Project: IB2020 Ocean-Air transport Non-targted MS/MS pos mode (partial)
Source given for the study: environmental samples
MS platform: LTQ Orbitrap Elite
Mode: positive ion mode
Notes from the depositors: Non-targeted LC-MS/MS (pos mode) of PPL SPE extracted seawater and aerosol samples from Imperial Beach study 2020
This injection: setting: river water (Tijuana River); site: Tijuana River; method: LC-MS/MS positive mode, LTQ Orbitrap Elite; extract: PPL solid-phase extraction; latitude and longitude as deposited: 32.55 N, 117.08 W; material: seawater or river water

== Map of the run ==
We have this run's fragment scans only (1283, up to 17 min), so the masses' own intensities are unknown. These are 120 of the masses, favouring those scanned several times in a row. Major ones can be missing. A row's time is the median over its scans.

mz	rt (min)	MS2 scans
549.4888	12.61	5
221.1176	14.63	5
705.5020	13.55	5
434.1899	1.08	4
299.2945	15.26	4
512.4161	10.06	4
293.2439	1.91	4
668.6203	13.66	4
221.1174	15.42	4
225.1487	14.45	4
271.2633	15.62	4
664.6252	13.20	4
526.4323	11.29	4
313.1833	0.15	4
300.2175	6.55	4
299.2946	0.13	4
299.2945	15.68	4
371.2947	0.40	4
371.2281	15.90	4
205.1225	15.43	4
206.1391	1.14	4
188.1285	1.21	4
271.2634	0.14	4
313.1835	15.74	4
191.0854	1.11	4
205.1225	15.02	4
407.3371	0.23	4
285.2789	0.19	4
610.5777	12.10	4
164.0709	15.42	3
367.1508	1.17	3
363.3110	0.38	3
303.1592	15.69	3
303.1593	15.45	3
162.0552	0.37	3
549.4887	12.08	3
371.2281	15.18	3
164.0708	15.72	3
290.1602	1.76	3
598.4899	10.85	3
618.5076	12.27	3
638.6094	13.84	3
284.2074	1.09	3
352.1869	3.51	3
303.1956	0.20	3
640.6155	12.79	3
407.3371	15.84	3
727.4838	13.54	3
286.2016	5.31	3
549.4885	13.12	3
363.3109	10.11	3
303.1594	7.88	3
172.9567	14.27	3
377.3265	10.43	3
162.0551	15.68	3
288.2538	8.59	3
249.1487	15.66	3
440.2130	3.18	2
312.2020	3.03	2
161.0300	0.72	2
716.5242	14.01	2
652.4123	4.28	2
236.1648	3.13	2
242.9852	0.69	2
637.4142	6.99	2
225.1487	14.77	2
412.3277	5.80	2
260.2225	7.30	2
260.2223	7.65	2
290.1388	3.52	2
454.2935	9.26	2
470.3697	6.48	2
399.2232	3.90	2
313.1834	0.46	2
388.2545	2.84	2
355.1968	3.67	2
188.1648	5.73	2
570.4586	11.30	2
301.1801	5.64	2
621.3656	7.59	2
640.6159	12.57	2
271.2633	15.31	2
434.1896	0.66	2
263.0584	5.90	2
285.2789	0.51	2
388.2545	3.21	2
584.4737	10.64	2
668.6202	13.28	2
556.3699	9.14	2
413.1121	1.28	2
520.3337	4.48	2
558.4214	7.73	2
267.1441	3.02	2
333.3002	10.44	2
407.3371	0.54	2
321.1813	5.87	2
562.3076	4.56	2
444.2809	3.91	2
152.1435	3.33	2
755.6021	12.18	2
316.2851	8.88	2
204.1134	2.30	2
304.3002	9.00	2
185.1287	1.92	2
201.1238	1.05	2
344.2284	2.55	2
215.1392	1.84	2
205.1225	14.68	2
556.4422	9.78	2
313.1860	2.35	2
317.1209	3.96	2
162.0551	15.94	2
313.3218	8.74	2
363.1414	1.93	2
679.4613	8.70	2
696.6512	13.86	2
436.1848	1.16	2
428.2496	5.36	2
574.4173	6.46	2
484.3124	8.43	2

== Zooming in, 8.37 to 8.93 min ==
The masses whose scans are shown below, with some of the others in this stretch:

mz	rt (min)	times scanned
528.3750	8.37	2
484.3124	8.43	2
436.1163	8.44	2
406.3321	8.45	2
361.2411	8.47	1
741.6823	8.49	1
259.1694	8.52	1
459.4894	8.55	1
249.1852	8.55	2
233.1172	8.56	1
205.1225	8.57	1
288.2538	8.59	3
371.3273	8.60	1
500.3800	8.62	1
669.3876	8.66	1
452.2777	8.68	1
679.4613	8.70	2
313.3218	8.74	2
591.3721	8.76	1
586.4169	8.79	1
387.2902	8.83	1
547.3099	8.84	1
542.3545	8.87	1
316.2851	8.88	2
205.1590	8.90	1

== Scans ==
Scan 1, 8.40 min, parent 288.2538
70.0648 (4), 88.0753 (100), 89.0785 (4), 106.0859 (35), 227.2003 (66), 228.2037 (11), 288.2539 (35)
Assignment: Tentatively Lauryl diethanolamide, CCCCCCCCCCCC(=O)N(CCO)CCO or a related isomer (C16H33NO3, [M+H]+). Likely class: Fatty Acyls.
Peak formulas, by exact mass: 70.0648 = C4H8N+; 88.0753 = C4H10NO+; 106.0859 = C4H12NO2+; 227.2003 = C14H27O2+; 288.2539 = C16H34NO3+ (precursor)

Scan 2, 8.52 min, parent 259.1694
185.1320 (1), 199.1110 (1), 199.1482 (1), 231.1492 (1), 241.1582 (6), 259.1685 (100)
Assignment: Ion formula C17H23O2+; adduct and structure open.
Peak formulas, by exact mass: 185.1320 = C14H17+; 199.1110 = C14H15O+; 199.1482 = C15H19+; 241.1582 = C17H21O+; 259.1685 = C17H23O2+ (precursor)

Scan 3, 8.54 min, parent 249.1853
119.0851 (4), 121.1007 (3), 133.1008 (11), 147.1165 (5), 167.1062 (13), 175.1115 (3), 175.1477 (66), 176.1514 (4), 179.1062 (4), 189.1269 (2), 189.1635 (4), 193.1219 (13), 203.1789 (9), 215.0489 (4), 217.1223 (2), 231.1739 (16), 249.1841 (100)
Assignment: Ion formula C16H25O2+; adduct and structure open.
Peak formulas, by exact mass: 119.0851 = C9H11+; 121.1007 = C9H13+; 133.1008 = C10H13+; 147.1165 = C11H15+; 167.1062 = C10H15O2+; 175.1115 = C12H15O+; 175.1477 = C13H19+; 179.1062 = C11H15O2+; 189.1635 = C14H21+; 193.1219 = C12H17O2+; 203.1789 = C15H23+; 231.1739 = C16H23O+; 249.1841 = C16H25O2+ (precursor)

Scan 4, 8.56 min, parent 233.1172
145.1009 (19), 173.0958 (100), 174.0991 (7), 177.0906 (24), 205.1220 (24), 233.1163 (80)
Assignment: Ion formula C14H17O3+; adduct and structure open.
Peak formulas, by exact mass: 145.1009 = C11H13+; 173.0958 = C12H13O+; 177.0906 = C11H13O2+; 205.1220 = C13H17O2+; 233.1163 = C14H17O3+ (precursor)

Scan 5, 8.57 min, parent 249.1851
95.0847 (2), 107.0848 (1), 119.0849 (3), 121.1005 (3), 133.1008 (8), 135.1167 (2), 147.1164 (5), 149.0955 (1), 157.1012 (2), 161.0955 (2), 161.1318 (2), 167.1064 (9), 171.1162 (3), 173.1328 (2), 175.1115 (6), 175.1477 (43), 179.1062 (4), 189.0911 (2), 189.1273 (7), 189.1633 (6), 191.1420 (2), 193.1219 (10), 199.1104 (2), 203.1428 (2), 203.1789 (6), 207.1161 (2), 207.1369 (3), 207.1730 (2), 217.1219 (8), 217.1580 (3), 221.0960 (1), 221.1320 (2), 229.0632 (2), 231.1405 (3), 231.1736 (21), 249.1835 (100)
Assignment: Ion formula C16H25O2+; adduct and structure open.
Peak formulas, by exact mass: 119.0849 = C9H11+; 121.1005 = C9H13+; 133.1008 = C10H13+; 135.1167 = C10H15+; 147.1164 = C11H15+; 161.0955 = C11H13O+; 161.1318 = C12H17+; 167.1064 = C10H15O2+; 171.1162 = C13H15+; 173.1328 = C13H17+; 175.1115 = C12H15O+; 175.1477 = C13H19+; 179.1062 = C11H15O2+; 189.1273 = C13H17O+; 189.1633 = C14H21+; 191.1420 = C13H19O+; 193.1219 = C12H17O2+; 203.1428 = C14H19O+; 203.1789 = C15H23+; 207.1369 = C13H19O2+; 217.1580 = C15H21O+; 231.1736 = C16H23O+; 249.1835 = C16H25O2+ (precursor)

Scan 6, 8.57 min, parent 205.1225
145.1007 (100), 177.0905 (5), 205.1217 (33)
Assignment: Ion formula C13H17O2+; adduct and structure open.
Peak formulas, by exact mass: 145.1007 = C11H13+; 177.0905 = C11H13O2+; 205.1217 = C13H17O2+ (precursor)

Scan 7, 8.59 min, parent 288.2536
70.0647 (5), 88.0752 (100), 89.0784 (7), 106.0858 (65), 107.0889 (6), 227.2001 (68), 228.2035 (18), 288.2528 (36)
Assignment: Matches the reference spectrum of Lauryl diethanolamide. Formula C16H33NO3, ion [M+H]+, structure CCCCCCCCCCCC(=O)N(CCO)CCO. Chain isomers are possible. Class: Lipids and lipid-like molecules > Fatty Acyls.
Peak formulas, by exact mass: 70.0647 = C4H8N+; 88.0752 = C4H10NO+; 106.0858 = C4H12NO2+; 227.2001 = C14H27O2+; 288.2528 = C16H34NO3+ (precursor)

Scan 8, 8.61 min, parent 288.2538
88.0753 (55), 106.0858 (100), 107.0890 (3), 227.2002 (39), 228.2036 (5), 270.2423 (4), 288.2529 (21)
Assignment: Lauryl diethanolamide, C16H33NO3, [M+H]+, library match (level 2). SMILES CCCCCCCCCCCC(=O)N(CCO)CCO Chain, branch and double-bond positions are not determined. Belongs to Lipids and lipid-like molecules / Fatty Acyls.
Peak formulas, by exact mass: 88.0753 = C4H10NO+; 106.0858 = C4H12NO2+; 227.2002 = C14H27O2+; 270.2423 = C16H32NO2+; 288.2529 = C16H34NO3+ (precursor)

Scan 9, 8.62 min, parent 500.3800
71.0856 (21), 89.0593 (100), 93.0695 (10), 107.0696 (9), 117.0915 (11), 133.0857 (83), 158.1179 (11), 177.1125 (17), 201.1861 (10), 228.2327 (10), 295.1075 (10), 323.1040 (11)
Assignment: Likely formula C24H50O9 ([M+NH4]+, ion C24H54NO9+). Likely class: Organooxygen compounds.
Peak formulas, by exact mass: 71.0856 = C5H11+; 89.0593 = C4H9O2+; 93.0695 = C7H9+; 107.0696 = C4H11O3+; 117.0915 = C6H13O2+; 133.0857 = C6H13O3+; 158.1179 = C8H16NO2+

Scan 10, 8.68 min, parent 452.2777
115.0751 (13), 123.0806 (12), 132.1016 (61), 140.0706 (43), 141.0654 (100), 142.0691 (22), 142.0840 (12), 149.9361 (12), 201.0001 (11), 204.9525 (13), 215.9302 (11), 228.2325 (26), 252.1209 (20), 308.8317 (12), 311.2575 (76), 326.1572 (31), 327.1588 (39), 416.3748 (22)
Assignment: [M+H]+ of LPE 16:1, C21H42NO7P (rule-based lipid annotation).
Peak formulas, by exact mass: 115.0751 = C6H11O2+; 123.0806 = C8H11O+; 132.1016 = C6H14NO2+; 140.0706 = C7H10NO2+; 311.2575 = C19H35O3+

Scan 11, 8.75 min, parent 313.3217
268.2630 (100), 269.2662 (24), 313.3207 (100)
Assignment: [M+H]+ of C19H40N2O; probably N-[3-(dimethylamino)propyl]tetradecanamide, CCCCCCCCCCCCCC(=O)NCCCN(C)C or a near isomer. Likely class: Fatty Acyls.
Peak formulas, by exact mass: 268.2630 = C17H34NO+; 313.3207 = C19H41N2O+ (precursor)

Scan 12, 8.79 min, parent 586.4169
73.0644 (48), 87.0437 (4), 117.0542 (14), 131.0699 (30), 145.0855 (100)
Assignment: Likely formula C28H56O11 ([M+NH4]+, ion C28H60NO11+).
Peak formulas, by exact mass: 73.0644 = C4H9O+; 87.0437 = C4H7O2+; 117.0542 = C5H9O3+; 131.0699 = C6H11O3+; 145.0855 = C7H13O3+
Ranked candidates for C28H56O11 [M+NH4]+: CCCCCCCOCCOCCOCCOCCOCCOCCOCCOCCOCCC(=O)OCC: 0.30; none of these: 0.70

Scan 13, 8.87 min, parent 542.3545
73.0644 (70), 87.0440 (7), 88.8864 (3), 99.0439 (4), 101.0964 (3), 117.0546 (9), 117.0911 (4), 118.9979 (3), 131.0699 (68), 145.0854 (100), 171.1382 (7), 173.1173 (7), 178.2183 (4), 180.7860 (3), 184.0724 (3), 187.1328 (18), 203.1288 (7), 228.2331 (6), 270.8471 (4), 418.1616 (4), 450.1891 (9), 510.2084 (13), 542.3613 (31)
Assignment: Likely formula C25H48O11 ([M+NH4]+, ion C25H52NO11+).
Peak formulas, by exact mass: 73.0644 = C4H9O+; 87.0440 = C4H7O2+; 117.0546 = C5H9O3+; 131.0699 = C6H11O3+; 145.0854 = C7H13O3+; 171.1382 = C10H19O2+; 173.1173 = C9H17O3+; 187.1328 = C10H19O3+

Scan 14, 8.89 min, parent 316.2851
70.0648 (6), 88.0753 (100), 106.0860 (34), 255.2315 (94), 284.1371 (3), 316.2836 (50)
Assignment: Likely formula C18H37NO3 ([M+H]+, ion C18H38NO3+). Likely class: Fatty Acyls.
Peak formulas, by exact mass: 70.0648 = C4H8N+; 88.0753 = C4H10NO+; 106.0860 = C4H12NO2+; 255.2315 = C16H31O2+; 316.2836 = C18H38NO3+ (precursor)

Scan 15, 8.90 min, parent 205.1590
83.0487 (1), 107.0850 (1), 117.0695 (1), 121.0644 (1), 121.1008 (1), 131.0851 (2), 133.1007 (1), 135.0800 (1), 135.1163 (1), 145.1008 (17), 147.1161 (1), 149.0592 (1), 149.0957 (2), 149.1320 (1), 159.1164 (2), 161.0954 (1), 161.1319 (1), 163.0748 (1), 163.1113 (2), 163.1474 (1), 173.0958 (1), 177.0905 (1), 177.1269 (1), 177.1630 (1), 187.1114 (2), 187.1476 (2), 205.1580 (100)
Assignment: Ion formula C14H21O+; adduct and structure open.
Peak formulas, by exact mass: 107.0850 = C8H11+; 121.1008 = C9H13+; 131.0851 = C10H11+; 135.0800 = C9H11O+; 135.1163 = C10H15+; 145.1008 = C11H13+; 147.1161 = C11H15+; 149.0957 = C10H13O+; 159.1164 = C12H15+; 161.1319 = C12H17+; 163.1113 = C11H15O+; 177.1269 = C12H17O+; 187.1476 = C14H19+; 205.1580 = C14H21O+ (precursor)

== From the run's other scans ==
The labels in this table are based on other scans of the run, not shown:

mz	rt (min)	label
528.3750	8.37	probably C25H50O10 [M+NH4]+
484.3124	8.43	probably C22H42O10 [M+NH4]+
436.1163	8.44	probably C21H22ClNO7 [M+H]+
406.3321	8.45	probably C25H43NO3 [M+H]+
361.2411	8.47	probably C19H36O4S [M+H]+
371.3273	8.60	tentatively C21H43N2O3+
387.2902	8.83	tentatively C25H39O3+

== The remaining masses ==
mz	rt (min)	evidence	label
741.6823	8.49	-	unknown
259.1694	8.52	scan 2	C17H23O2+
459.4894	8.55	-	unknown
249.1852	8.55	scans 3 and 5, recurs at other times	C16H25O2+ (perhaps background, or a peak's tail)
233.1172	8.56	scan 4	C14H17O3+
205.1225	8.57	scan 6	C13H17O2+
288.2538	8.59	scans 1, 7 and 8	putatively Lauryl diethanolamide or an isomer, C16H33NO3 [M+H]+, usually a lab contaminant
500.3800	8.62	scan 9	probably C24H50O9 [M+NH4]+
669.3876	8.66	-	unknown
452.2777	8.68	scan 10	LPE 16:1, C21H42NO7P [M+H]+
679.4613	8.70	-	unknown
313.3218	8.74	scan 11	likely N-[3-(dimethylamino)propyl]tetradecanamide or an isomer, C19H40N2O [M+H]+, usually a lab contaminant
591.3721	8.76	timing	probably [M+Na]+ of the molecule that gives 586.4169 (C28H56O11)
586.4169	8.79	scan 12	probably C28H56O11 [M+NH4]+
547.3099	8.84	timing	probably [M+Na]+ of the molecule that gives 542.3545 (C25H48O11)
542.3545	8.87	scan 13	probably C25H48O11 [M+NH4]+
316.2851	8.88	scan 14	probably C18H37NO3 [M+H]+
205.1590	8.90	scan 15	C14H21O+

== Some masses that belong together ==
- At 8.79 min, 2 masses probably come from one molecule, C28H56O11: 586.4169 [M+NH4]+ and 591.3721 [M+Na]+.
- At 8.87 min, 2 masses probably come from one molecule, C25H48O11: 542.3545 [M+NH4]+ and 547.3099 [M+Na]+.